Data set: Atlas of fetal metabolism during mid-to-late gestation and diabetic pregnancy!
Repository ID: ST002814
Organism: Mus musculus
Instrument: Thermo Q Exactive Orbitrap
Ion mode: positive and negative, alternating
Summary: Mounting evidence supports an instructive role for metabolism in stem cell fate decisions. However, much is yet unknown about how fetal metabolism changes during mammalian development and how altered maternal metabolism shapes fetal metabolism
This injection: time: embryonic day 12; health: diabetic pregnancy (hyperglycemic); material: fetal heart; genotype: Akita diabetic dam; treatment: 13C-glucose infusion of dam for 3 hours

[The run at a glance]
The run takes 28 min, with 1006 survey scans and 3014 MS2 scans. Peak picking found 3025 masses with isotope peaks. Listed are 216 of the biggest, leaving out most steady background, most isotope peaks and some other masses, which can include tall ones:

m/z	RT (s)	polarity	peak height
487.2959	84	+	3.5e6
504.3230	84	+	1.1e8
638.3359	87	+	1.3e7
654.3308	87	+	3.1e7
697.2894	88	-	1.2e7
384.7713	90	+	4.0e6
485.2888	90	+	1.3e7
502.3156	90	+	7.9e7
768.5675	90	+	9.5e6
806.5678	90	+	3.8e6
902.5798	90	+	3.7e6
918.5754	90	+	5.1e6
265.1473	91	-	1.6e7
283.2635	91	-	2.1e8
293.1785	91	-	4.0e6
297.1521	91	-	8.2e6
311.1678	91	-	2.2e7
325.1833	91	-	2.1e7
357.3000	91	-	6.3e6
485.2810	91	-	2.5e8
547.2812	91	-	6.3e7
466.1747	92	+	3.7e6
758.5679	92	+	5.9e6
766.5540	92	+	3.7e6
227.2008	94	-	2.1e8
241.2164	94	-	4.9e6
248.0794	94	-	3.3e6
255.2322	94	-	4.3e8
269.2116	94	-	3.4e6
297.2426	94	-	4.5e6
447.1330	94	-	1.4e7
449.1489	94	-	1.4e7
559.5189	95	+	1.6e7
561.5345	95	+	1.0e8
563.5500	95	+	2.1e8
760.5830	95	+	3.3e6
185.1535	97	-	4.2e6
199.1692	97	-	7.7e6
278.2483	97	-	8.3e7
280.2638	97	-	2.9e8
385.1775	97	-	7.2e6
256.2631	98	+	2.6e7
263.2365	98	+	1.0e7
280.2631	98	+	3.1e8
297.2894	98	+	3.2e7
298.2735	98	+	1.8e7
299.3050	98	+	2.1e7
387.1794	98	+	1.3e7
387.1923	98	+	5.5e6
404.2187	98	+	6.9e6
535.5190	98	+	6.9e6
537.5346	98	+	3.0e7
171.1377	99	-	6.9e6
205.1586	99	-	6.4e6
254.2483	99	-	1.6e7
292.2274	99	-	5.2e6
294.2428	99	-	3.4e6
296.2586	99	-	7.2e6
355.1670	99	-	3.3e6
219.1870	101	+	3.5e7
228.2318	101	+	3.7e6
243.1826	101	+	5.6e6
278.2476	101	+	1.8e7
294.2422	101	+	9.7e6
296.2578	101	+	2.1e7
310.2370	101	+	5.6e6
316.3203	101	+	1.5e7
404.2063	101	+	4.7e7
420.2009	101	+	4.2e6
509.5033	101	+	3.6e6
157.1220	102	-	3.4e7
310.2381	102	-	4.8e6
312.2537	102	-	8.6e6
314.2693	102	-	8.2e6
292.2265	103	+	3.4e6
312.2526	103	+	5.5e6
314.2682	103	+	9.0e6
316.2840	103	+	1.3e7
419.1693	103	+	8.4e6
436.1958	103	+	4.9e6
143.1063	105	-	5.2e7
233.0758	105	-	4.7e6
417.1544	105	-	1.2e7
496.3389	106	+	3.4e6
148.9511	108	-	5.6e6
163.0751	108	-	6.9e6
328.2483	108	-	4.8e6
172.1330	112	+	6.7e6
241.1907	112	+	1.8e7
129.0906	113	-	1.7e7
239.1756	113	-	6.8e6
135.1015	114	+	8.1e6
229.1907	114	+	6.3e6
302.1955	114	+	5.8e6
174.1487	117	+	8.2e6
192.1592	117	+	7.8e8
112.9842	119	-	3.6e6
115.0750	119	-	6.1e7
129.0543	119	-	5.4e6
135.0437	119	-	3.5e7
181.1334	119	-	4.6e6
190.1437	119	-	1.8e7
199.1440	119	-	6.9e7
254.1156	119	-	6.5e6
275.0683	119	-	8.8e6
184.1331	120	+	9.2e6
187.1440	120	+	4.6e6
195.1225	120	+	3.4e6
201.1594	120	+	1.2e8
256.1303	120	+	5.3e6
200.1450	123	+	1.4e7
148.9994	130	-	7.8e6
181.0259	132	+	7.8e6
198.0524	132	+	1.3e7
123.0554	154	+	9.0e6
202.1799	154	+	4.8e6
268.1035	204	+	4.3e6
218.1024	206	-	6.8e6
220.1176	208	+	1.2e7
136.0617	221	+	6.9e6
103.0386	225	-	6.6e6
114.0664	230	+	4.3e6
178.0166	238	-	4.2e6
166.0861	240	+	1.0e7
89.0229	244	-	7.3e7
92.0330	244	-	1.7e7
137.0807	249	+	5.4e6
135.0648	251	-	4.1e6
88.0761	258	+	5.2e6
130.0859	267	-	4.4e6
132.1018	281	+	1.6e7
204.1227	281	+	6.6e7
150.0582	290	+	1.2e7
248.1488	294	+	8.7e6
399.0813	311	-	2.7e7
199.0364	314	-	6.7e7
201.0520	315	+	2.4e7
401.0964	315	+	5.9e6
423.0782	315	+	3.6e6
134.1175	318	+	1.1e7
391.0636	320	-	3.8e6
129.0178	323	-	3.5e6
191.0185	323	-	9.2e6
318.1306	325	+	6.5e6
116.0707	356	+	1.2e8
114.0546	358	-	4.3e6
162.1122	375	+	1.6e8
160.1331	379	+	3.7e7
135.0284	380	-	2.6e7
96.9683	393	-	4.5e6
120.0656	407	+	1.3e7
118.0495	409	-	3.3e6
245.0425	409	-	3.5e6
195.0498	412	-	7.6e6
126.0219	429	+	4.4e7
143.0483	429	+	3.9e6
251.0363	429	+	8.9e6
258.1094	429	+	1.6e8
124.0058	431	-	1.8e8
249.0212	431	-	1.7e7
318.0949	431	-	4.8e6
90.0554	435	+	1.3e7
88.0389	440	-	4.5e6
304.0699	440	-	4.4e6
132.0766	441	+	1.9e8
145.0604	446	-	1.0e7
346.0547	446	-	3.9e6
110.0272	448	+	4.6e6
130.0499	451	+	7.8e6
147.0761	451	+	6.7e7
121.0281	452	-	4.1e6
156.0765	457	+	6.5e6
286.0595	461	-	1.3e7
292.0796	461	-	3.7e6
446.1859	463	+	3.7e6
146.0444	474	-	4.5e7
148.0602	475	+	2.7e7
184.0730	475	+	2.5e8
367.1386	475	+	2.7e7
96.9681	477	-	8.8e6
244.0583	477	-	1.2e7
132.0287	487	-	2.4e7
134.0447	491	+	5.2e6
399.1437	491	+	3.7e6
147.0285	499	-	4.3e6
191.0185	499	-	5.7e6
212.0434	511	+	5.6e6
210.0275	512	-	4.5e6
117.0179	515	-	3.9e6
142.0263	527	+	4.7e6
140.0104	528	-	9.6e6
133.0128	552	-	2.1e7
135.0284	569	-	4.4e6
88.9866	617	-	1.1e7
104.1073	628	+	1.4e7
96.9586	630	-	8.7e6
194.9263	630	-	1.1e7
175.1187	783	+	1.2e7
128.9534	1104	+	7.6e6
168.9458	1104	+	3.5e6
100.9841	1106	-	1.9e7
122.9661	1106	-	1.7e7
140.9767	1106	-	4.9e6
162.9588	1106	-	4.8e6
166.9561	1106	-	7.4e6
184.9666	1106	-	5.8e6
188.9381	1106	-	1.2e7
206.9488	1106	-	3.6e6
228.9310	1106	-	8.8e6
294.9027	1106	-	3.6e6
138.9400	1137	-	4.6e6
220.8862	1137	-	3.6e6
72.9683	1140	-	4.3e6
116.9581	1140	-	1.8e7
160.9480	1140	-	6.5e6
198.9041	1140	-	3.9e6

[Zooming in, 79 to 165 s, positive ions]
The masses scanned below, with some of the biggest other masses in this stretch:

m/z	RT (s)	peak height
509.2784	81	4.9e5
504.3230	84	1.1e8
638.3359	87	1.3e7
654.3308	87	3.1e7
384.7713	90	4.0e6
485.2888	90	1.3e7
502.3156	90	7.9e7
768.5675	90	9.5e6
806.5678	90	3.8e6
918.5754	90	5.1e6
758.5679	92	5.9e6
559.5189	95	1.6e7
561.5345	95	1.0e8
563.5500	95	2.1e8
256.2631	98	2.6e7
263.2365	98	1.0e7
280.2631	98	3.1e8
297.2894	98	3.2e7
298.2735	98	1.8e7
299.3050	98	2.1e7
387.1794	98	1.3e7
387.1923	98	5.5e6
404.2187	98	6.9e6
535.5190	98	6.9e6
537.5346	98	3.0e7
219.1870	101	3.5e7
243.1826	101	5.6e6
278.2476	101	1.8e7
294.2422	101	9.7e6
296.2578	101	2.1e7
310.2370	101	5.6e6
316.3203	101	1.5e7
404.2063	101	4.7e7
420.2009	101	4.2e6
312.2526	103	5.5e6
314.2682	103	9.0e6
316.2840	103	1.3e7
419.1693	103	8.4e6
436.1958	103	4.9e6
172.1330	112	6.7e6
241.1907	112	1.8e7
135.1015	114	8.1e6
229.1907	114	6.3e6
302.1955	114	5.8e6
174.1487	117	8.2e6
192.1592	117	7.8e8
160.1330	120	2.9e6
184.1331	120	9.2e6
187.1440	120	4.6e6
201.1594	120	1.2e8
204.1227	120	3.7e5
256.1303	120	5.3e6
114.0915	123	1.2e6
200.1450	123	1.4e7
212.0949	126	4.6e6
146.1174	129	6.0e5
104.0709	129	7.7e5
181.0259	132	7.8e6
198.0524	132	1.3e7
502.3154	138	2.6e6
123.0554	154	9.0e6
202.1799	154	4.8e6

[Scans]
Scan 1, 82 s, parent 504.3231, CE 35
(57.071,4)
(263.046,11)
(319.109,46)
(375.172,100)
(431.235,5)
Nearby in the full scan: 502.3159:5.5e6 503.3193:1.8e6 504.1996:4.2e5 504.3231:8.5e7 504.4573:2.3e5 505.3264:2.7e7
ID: Tentatively CC(C)(C)c1cc2c(c(C(C)(C)C)c1)OP(=O)(O)Oc1c(cc(C(C)(C)C)cc1C(C)(C)C)C2 (C29H43O4P, [M+NH4]+). (p = 0.62).
Possible structures for C29H43O4P [M+NH4]+ (probability):
  CC(C)(C)c1cc2c(c(C(C)(C)C)c1)OP(=O)(O)Oc1c(cc(C(C)(C)C)cc1C(C)(C)C)C2 (0.62)
  not listed (0.38)
Fragment ions:
  431.235 C25H36O4P+
  375.172 C21H28O4P+
  319.109 C17H20O4P+
  263.046 C13H12O4P+
  57.071 C4H9+

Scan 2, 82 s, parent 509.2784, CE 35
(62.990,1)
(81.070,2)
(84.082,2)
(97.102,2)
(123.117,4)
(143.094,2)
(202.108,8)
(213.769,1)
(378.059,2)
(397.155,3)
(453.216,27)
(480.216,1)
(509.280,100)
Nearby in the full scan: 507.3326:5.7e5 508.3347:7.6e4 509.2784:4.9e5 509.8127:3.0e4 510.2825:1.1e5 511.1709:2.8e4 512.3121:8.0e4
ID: Comes out with scan 1, and the two masses fit one molecule, C29H43O4P, as [M+NH4]+ there and [M+Na]+ here. Tentatively CC(C)(C)c1cc2c(c(C(C)(C)C)c1)OP(=O)(O)Oc1c(cc(C(C)(C)C)cc1C(C)(C)C)C2 (C29H43O4P, [M+Na]+). Another ion of the same compound would help confirm this. (p = 0.57).
Fragment ions:
  509.280 C29H43NaO4P+ precursor
  453.216 C25H35NaO4P+
  397.155 C21H27NaO4P+
  123.117 C9H15+
  97.102 C7H13+
  81.070 C6H9+

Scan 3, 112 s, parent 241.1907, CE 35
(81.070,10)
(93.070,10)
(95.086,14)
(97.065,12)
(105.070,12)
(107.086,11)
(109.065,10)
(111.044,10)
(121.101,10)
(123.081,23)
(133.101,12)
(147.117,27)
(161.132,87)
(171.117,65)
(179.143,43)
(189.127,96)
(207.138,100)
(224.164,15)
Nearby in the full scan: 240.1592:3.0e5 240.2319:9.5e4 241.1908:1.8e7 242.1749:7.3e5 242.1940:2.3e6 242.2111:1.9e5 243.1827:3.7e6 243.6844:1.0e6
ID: Formula only (level 4): C11H21NO2, [M+CH3CN+H]+.
Fragment ions:
  224.164 C13H22NO2+
  179.143 C12H19O+
  161.132 C12H17+
  147.117 C11H15+
  133.101 C10H13+
  123.081 C8H11O+
  121.101 C9H13+
  111.044 C6H7O2+
  109.065 C7H9O+
  107.086 C8H11+
  105.070 C8H9+
  97.065 C6H9O+
  95.086 C7H11+
  93.070 C7H9+
  81.070 C6H9+

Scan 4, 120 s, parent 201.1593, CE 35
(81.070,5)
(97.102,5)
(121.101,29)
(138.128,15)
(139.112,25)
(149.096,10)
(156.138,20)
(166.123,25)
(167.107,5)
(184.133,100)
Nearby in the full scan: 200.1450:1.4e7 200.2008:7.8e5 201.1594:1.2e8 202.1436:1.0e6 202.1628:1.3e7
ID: Tentatively decanediamide, NC(=O)CCCCCCCCC(N)=O (C10H20N2O2, [M+H]+). (p = 0.63). Likely class: Fatty Acyls.
Possible structures for C10H20N2O2 [M+H]+ (probability):
  decanediamide, NC(=O)CCCCCCCCC(N)=O (0.63)
  2-methylnonanediamide, CC(CCCCCCC(N)=O)C(N)=O (0.03)
  not listed (0.34)
Fragment ions:
  184.133 C10H18NO2+
  166.123 C10H16NO+
  156.138 C9H18NO+
  139.112 C9H15O+
  138.128 C9H16N+
  121.101 C9H13+
  97.102 C7H13+
  81.070 C6H9+

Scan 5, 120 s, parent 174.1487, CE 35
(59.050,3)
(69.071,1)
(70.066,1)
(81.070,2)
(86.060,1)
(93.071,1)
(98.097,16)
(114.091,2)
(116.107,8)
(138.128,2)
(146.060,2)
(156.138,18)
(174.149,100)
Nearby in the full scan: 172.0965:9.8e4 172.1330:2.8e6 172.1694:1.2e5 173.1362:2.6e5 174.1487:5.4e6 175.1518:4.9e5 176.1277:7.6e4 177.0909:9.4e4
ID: The ion is C9H20NO2+. (p = 1.00).
Fragment ions:
  174.149 C9H20NO2+ precursor
  156.138 C9H18NO+
  138.128 C9H16N+
  116.107 C6H14NO+
  114.091 C6H12NO+
  98.097 C6H12N+
  93.071 C7H9+
  86.060 C4H8NO+
  81.070 C6H9+
  70.066 C4H8N+
  69.071 C5H9+
  59.050 C3H7O+

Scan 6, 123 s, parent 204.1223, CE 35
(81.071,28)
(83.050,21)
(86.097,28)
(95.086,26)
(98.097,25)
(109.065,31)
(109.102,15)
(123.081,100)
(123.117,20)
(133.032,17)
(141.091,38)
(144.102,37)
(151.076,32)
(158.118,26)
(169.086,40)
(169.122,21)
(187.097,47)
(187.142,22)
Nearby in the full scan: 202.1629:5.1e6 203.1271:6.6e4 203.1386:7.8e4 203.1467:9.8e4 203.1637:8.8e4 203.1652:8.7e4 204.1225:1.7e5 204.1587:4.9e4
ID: The ion is C9H18NO4+. (p = 0.99).
Fragment ions:
  187.097 C9H15O4+
  169.086 C9H13O3+
  158.118 C8H16NO2+
  151.076 C9H11O2+
  144.102 C7H14NO2+
  141.091 C8H13O2+
  123.081 C8H11O+
  109.102 C8H13+
  109.065 C7H9O+
  98.097 C6H12N+
  95.086 C7H11+
  86.097 C5H12N+
  83.050 C5H7O+
  81.071 C6H9+

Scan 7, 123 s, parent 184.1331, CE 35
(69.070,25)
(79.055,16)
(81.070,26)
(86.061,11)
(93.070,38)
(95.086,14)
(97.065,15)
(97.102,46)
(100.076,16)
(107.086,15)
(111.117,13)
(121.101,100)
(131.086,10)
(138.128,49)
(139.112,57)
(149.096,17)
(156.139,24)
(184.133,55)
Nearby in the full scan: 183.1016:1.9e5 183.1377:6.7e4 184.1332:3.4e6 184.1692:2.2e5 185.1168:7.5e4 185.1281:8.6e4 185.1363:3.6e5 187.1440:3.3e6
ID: Comes out with scan 4, and the two masses fit one molecule, C10H20N2O2, as [M+H]+ there and [M+H-NH3]+ here. The ion is then C10H18NO2+.
Fragment ions:
  184.133 C10H18NO2+ precursor
  156.139 C9H18NO+
  149.096 C10H13O+
  139.112 C9H15O+
  138.128 C9H16N+
  131.086 C10H11+
  121.101 C9H13+
  111.117 C8H15+
  107.086 C8H11+
  100.076 C5H10NO+
  97.102 C7H13+
  97.065 C6H9O+
  95.086 C7H11+
  93.070 C7H9+
  86.061 C4H8NO+
  81.070 C6H9+
  79.055 C6H7+
  69.070 C5H9+

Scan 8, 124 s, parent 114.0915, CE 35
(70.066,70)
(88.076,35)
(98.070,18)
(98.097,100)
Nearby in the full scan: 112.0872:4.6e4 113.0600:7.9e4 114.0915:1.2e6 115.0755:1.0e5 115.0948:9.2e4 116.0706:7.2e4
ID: Tentative composition C6H12NO+. May be an in-source fragment.

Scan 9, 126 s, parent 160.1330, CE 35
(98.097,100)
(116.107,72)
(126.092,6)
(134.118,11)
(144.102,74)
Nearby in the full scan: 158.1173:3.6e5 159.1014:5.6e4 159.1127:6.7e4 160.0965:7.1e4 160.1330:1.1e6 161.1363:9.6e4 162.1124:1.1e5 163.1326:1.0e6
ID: The ion is C8H18NO2+. (p = 1.00).
Fragment ions:
  144.102 C7H14NO2+
  134.118 C6H16NO2+
  126.092 C7H12NO+
  116.107 C6H14NO+
  98.097 C6H12N+

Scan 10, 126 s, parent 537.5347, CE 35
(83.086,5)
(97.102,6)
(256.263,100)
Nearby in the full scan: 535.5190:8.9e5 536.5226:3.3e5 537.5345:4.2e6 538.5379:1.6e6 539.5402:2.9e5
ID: The ion is C34H69N2O2+. (p = 0.90).
Fragment ions:
  256.263 C16H34NO+
  97.102 C7H13+
  83.086 C6H11+

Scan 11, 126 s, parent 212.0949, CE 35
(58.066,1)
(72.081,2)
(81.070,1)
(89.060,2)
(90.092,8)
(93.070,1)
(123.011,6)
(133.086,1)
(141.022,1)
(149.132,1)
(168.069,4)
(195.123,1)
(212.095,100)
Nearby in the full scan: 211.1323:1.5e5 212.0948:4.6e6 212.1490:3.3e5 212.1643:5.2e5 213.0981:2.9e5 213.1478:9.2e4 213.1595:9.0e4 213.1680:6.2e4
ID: The ion is C7H18NO4S+. (p = 1.00). Likely class: Organic sulfonic acids and derivatives.
Fragment ions:
  212.095 C7H18NO4S+ precursor
  168.069 C5H14NO3S+
  141.022 C3H9O4S+
  133.086 C6H13O3+
  123.011 C3H7O3S+
  93.070 C7H9+
  90.092 C4H12NO+
  89.060 C4H9O2+
  81.070 C6H9+
  72.081 C4H10N+
  58.066 C3H8N+

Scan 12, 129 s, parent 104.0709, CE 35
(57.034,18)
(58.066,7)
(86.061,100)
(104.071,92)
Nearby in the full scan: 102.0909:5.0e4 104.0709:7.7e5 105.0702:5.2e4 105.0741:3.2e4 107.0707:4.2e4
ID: [M+H]+ of C4H9NO2; a weak lead is 3-aminoisobutanoic acid, CC(CN)C(=O)O or something close to it. (p = 0.70).
Possible structures for C4H9NO2 [M+H]+ (probability):
  3-aminoisobutanoic acid, CC(CN)C(=O)O (0.40)
  not listed (0.60)
Fragment ions:
  104.071 C4H10NO2+ precursor
  86.061 C4H8NO+
  58.066 C3H8N+
  57.034 C3H5O+

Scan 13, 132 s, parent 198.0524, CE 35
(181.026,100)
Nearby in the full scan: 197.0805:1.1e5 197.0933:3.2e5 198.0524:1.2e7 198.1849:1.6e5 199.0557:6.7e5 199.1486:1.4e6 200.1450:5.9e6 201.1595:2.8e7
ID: The ion is C5H13NO5P+. (p = 0.98). Likely class: Organic phosphoric acids and derivatives.
Possible structures for C5H9O5P [M+NH4]+ (probability):
  O=P12OCC(CO)(CO1)CO2 (0.27)
  not listed (0.73)
Fragment ions:
  181.026 C5H10O5P+

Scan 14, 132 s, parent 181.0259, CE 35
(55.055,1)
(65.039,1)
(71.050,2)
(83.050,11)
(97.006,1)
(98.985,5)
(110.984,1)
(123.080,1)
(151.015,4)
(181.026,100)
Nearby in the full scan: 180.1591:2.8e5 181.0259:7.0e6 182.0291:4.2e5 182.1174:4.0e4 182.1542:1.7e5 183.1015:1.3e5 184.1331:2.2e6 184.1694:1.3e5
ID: Appears at about the same time as scan 13, whose fragments include this mass, so it may be a piece broken off in the ion source. Going by this scan only: Ion C5H10O5P+, likely [M+H]+ of C5H9O5P; structure open. (p = 0.70).
Possible structures for C5H9O5P [M+H]+ (probability):
  O=P12OCC(CO)(CO1)CO2 (0.31)
  O=P1(O)OCC2(COC2)CO1 (in silico) (0.06)
  not listed (0.63)
Fragment ions:
  181.026 C5H10O5P+ precursor
  151.015 C4H8O4P+
  110.984 CH4O4P+
  98.985 H4O4P+
  97.006 CH6O3P+
  83.050 C5H7O+
  71.050 C4H7O+
  65.039 C5H5+
  55.055 C4H7+

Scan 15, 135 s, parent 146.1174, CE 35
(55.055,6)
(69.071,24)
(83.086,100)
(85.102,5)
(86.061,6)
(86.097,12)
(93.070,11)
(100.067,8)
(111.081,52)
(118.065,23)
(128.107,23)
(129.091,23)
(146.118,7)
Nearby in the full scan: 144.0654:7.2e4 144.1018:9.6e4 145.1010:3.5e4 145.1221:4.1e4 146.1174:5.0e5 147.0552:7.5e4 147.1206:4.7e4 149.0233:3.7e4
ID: The ion is C7H16NO2+. (p = 1.00).
Fragment ions:
  146.118 C7H16NO2+ precursor
  129.091 C7H13O2+
  128.107 C7H14NO+
  111.081 C7H11O+
  93.070 C7H9+
  86.097 C5H12N+
  86.061 C4H8NO+
  85.102 C6H13+
  83.086 C6H11+
  69.071 C5H9+
  55.055 C4H7+

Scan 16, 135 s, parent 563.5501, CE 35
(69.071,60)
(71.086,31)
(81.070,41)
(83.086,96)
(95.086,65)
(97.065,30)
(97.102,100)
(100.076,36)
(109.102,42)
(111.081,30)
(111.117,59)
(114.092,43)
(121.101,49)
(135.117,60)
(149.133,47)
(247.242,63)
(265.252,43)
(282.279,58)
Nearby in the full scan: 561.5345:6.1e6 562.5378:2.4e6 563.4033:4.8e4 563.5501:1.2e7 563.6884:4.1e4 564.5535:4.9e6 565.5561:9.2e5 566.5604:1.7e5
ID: The ion is C36H71N2O2+. This scan alone may not settle the call. (p = 0.98).
Fragment ions:
  282.279 C18H36NO+
  265.252 C18H33O+
  247.242 C18H31+
  149.133 C11H17+
  135.117 C10H15+
  121.101 C9H13+
  114.092 C6H12NO+
  111.117 C8H15+
  111.081 C7H11O+
  109.102 C8H13+
  100.076 C5H10NO+
  97.102 C7H13+
  97.065 C6H9O+
  95.086 C7H11+
  83.086 C6H11+
  81.070 C6H9+
  71.086 C5H11+
  69.071 C5H9+

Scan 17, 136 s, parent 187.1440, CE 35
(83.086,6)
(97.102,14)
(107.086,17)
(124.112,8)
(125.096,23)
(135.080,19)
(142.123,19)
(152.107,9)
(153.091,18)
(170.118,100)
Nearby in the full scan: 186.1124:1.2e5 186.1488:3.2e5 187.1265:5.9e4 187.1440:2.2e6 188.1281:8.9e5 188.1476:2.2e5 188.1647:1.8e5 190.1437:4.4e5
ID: The ion is C9H19N2O2+. (p = 1.00).
Possible structures for C9H18N2O2 [M+H]+ (probability):
  nonanediamide, NC(=O)CCCCCCCC(N)=O (0.37)
  not listed (0.63)
Fragment ions:
  170.118 C9H16NO2+
  152.107 C9H14NO+
  142.123 C8H16NO+
  125.096 C8H13O+
  124.112 C8H14N+
  107.086 C8H11+
  97.102 C7H13+
  83.086 C6H11+

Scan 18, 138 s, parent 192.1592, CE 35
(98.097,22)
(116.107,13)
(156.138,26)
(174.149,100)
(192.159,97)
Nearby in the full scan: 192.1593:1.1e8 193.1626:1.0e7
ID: [M+H]+, C9H21NO3, CC(O)CN(CC(C)O)CC(C)O, Triisopropanolamine [level 2].
Fragment ions:
  192.159 C9H22NO3+ precursor
  174.149 C9H20NO2+
  156.138 C9H18NO+
  116.107 C6H14NO+
  98.097 C6H12N+

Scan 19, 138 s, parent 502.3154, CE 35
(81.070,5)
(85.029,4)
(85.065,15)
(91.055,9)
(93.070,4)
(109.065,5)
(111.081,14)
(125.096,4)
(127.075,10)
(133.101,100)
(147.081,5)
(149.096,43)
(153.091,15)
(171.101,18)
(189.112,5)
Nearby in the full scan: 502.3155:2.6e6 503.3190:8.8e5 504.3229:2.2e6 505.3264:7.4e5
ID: Likely CCCc1ccc(C2OC(C(O)CO)C3OC(c4ccc(CCC)cc4)OC(CCC)C3O2)cc1 (C29H40O6, [M+NH4]+). (p = 0.80). Likely class: Benzene and substituted derivatives.
Possible structures for C29H40O6 [M+NH4]+ (probability):
  CCCc1ccc(C2OC(C(O)CO)C3OC(c4ccc(CCC)cc4)OC(CCC)C3O2)cc1 (0.80)
  not listed (0.20)
Fragment ions:
  189.112 C9H17O4+
  171.101 C9H15O3+
  153.091 C9H13O2+
  149.096 C10H13O+
  147.081 C10H11O+
  133.101 C10H13+
  127.075 C7H11O2+
  125.096 C8H13O+
  111.081 C7H11O+
  109.065 C7H9O+
  93.070 C7H9+
  91.055 C7H7+ benzyl/tropylium
  85.065 C5H9O+
  85.029 C4H5O2+
  81.070 C6H9+

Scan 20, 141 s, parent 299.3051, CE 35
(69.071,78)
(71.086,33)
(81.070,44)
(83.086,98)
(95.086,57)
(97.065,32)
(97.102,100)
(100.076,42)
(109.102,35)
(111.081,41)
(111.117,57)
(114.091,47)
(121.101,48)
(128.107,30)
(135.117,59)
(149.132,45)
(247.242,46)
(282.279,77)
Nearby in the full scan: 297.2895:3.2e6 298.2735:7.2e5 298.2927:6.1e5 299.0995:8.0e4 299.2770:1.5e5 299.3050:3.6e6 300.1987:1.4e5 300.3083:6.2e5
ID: Level 3: related to FA 18:1 amide, with +H3N (+17.0265 Da). Ion formula C18H39N2O+. Likely change: ammonia added, most simply the ammonium adduct of the same compound.
Fragment ions:
  282.279 C18H36NO+
  149.132 C11H17+
  135.117 C10H15+
  128.107 C7H14NO+
  121.101 C9H13+
  114.091 C6H12NO+
  111.117 C8H15+
  111.081 C7H11O+
  109.102 C8H13+
  100.076 C5H10NO+
  97.102 C7H13+
  97.065 C6H9O+
  95.086 C7H11+
  83.086 C6H11+
  81.070 C6H9+
  71.086 C5H11+
  69.071 C5H9+

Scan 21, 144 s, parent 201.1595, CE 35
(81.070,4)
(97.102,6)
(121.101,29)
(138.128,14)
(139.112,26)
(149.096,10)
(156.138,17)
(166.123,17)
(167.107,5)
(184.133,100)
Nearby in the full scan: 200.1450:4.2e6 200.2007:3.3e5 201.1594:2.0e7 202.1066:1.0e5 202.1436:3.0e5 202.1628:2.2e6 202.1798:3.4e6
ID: Tentatively decanediamide, NC(=O)CCCCCCCCC(N)=O (C10H20N2O2, [M+H]+). (p = 0.63).
Possible structures for C10H20N2O2 [M+H]+ (probability):
  decanediamide, NC(=O)CCCCCCCCC(N)=O (0.63)
  2-methylnonanediamide, CC(CCCCCCC(N)=O)C(N)=O (0.03)
  not listed (0.34)
Fragment ions:
  184.133 C10H18NO2+
  166.123 C10H16NO+
  156.138 C9H18NO+
  139.112 C9H15O+
  138.128 C9H16N+
  121.101 C9H13+
  97.102 C7H13+
  81.070 C6H9+

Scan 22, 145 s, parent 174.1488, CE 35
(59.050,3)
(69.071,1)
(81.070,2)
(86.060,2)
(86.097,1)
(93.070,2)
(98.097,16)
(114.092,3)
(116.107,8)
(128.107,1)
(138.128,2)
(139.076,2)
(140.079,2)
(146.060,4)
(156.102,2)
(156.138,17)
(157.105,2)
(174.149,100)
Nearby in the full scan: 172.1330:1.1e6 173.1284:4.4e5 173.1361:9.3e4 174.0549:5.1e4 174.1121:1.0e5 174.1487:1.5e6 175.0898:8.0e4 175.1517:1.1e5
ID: Comes out with scan 18, and the two masses fit one molecule, C9H21NO3, as [M+H]+ there and [M+H-H2O]+ here. The ion is then C9H20NO2+.
Fragment ions:
  174.149 C9H20NO2+ precursor
  156.138 C9H18NO+
  138.128 C9H16N+
  128.107 C7H14NO+
  116.107 C6H14NO+
  114.092 C6H12NO+
  98.097 C6H12N+
  93.070 C7H9+
  86.097 C5H12N+
  86.060 C4H8NO+
  81.070 C6H9+
  69.071 C5H9+
  59.050 C3H7O+

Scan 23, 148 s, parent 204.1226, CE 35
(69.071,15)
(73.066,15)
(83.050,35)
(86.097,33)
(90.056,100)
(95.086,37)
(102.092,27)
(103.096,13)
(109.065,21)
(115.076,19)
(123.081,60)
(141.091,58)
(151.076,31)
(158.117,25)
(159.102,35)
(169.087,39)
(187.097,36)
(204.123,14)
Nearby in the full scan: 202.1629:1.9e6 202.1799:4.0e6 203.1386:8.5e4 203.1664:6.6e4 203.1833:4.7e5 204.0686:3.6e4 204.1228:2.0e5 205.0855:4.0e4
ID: The ion is C9H18NO4+. (p = 0.99).
Fragment ions:
  204.123 C9H18NO4+ precursor
  187.097 C9H15O4+
  169.087 C9H13O3+
  159.102 C8H15O3+
  158.117 C8H16NO2+
  151.076 C9H11O2+
  141.091 C8H13O2+
  123.081 C8H11O+
  115.076 C6H11O2+
  109.065 C7H9O+
  102.092 C5H12NO+
  95.086 C7H11+
  90.056 C3H8NO2+
  86.097 C5H12N+
  83.050 C5H7O+
  73.066 C4H9O+
  69.071 C5H9+

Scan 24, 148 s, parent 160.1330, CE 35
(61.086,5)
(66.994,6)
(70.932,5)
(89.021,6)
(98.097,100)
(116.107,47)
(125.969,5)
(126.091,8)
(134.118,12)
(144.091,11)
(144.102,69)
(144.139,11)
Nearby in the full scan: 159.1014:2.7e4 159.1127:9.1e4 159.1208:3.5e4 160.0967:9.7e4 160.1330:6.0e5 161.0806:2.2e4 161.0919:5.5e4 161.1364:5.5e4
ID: The ion is C8H18NO2+. (p = 1.00).
Fragment ions:
  144.102 C7H14NO2+
  134.118 C6H16NO2+
  126.091 C7H12NO+
  116.107 C6H14NO+
  98.097 C6H12N+

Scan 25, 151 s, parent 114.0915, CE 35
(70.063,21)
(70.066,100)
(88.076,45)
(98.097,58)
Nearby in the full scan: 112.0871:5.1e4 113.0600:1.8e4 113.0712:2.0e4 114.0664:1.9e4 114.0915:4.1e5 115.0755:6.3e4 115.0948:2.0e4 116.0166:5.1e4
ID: Ion C6H12NO+, likely [M+H]+ of C6H11NO; structure open. (p = 0.72).
Possible structures for C6H11NO [M+H]+ (probability):
  2,4,5-trimethyl-2,5-dihydro-1,3-oxazole, CC1=NC(C)OC1C (0.26)
  not listed (0.74)
Fragment ions:
  88.076 C4H10NO+
  70.066 C4H8N+

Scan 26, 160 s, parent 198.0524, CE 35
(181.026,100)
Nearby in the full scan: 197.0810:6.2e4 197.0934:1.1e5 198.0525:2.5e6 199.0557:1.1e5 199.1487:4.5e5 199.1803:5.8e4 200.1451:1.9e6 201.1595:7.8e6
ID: This mass peaks at the same time as that of scan 14, and the two masses fit one molecule, C5H9O5P, as [M+H]+ there and [M+NH4]+ here. So this ion is probably C5H13NO5P+.
Possible structures for C5H9O5P [M+NH4]+ (probability):
  O=P12OCC(CO)(CO1)CO2 (0.27)
  not listed (0.73)
Fragment ions:
  181.026 C5H10O5P+

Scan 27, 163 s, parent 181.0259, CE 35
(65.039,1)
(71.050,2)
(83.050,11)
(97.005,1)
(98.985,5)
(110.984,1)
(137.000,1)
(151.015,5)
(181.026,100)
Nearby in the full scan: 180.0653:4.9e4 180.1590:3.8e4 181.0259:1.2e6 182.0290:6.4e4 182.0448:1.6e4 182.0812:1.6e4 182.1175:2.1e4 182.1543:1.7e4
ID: This mass peaks at the same time as that of scan 13, which has this ion among its fragments, so it may be a piece broken off in the ion source. Going by this scan only: The ion is C5H10O5P+. (p = 0.96).
Possible structures for C5H9O5P [M+H]+ (probability):
  O=P12OCC(CO)(CO1)CO2 (0.31)
  O=P1(O)OCC2(COC2)CO1 (in silico) (0.06)
  not listed (0.63)
Fragment ions:
  181.026 C5H10O5P+ precursor
  151.015 C4H8O4P+
  137.000 C3H6O4P+
  110.984 CH4O4P+
  98.985 H4O4P+
  97.005 CH6O3P+
  83.050 C5H7O+
  71.050 C4H7O+
  65.039 C5H5+

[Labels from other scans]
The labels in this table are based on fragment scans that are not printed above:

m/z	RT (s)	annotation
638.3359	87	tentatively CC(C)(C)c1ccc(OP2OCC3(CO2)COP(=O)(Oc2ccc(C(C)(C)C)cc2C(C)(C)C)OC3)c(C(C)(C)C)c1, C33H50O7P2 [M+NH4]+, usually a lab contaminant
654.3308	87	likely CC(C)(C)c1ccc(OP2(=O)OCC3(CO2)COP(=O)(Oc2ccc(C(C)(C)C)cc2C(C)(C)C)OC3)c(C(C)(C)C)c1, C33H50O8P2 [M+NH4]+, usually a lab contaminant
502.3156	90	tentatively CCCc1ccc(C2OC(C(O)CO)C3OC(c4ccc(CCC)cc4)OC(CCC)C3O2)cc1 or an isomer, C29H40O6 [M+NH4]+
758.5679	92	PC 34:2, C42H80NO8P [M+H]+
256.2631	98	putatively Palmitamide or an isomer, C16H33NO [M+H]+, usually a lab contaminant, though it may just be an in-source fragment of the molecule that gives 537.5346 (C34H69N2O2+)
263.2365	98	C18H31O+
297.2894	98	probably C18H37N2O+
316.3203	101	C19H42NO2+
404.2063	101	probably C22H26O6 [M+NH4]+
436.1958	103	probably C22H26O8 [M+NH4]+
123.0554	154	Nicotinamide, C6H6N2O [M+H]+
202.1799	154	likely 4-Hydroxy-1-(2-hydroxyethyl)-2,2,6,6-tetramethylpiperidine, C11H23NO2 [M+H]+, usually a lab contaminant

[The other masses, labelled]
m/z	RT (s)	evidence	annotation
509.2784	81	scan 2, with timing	probably [M+Na]+ of the molecule that gives 504.3230 (C29H43O4P), usually a lab contaminant
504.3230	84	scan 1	tentatively CC(C)(C)c1cc2c(c(C(C)(C)C)c1)OP(=O)(O)Oc1c(cc(C(C)(C)C)cc1C(C)(C)C)C2, C29H43O4P [M+NH4]+, usually a lab contaminant
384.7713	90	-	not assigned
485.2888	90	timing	probably [M+H]+ of the molecule that gives 502.3156 (C29H40O6)
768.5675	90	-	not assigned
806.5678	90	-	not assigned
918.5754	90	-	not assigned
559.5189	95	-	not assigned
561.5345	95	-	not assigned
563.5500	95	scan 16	probably C36H71N2O2+
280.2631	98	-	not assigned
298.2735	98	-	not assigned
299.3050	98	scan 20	C18H39N2O+
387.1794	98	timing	probably [M+H]+ of the molecule that gives 404.2063 (C22H26O6)
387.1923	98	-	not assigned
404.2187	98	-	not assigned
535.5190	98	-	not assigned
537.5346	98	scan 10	C34H69N2O2+
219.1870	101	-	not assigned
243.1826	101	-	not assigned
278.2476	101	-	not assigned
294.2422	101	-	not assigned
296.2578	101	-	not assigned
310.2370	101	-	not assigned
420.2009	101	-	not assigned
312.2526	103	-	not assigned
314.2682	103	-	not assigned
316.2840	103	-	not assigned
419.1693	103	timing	probably [M+H]+ of the molecule that gives 436.1958 (C22H26O8)
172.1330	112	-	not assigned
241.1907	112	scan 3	probably C11H21NO2 [M+CH3CN+H]+
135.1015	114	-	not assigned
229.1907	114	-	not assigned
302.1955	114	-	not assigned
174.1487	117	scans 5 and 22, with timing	probably [M+H-H2O]+ of the molecule that gives 192.1592 (putatively Triisopropanolamine), usually a lab contaminant
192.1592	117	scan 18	putatively Triisopropanolamine, C9H21NO3 [M+H]+, usually a lab contaminant
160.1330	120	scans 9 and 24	C8H18NO2+
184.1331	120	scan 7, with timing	probably [M+H-NH3]+ of the molecule that gives 201.1594 (tentatively decanediamide)
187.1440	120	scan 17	C9H19N2O2+
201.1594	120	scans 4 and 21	tentatively decanediamide, C10H20N2O2 [M+H]+
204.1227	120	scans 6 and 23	C9H18NO4+
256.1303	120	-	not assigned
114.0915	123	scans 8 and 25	probably C6H11NO [M+H]+
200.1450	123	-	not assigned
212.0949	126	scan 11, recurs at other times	C7H18NO4S+ (perhaps background, or a peak's tail)
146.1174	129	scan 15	C7H16NO2+
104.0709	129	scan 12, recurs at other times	tentatively 3-aminoisobutanoic acid or an isomer, C4H9NO2 [M+H]+ (perhaps background, or a peak's tail)
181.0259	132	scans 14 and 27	probably C5H9O5P [M+H]+
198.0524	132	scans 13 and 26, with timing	probably [M+NH4]+ of the molecule that gives 181.0259 (C5H9O5P)
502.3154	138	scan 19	likely CCCc1ccc(C2OC(C(O)CO)C3OC(c4ccc(CCC)cc4)OC(CCC)C3O2)cc1, C29H40O6 [M+NH4]+

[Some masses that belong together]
- At 84 s, 2 masses probably come from one molecule, tentatively CC(C)(C)c1cc2c(c(C(C)(C)C)c1)OP(=O)(O)Oc1c(cc(C(C)(C)C)cc1C(C)(C)C)C2 (C29H43O4P), usually a lab contaminant: 504.3230 [M+NH4]+ and 509.2784 [M+Na]+.
- At 90 s, 2 masses probably come from one molecule, tentatively CCCc1ccc(C2OC(C(O)CO)C3OC(c4ccc(CCC)cc4)OC(CCC)C3O2)cc1 or an isomer (C29H40O6): 502.3156 [M+NH4]+ and 485.2888 [M+H]+.
- At 101 s, 2 masses probably come from one molecule, C22H26O6: 404.2063 [M+NH4]+ and 387.1794 [M+H]+.
- At 103 s, 2 masses probably come from one molecule, C22H26O8: 436.1958 [M+NH4]+ and 419.1693 [M+H]+.
- At 117 s, 2 masses probably come from one molecule, putatively Triisopropanolamine (C9H21NO3), usually a lab contaminant: 192.1592 [M+H]+ and 174.1487 [M+H-H2O]+.
- At 120 s, 2 masses probably come from one molecule, tentatively decanediamide (C10H20N2O2): 201.1594 [M+H]+ and 184.1331 [M+H-NH3]+.
- At 132 s, 2 masses probably come from one molecule, C5H9O5P: 181.0259 [M+H]+ and 198.0524 [M+NH4]+.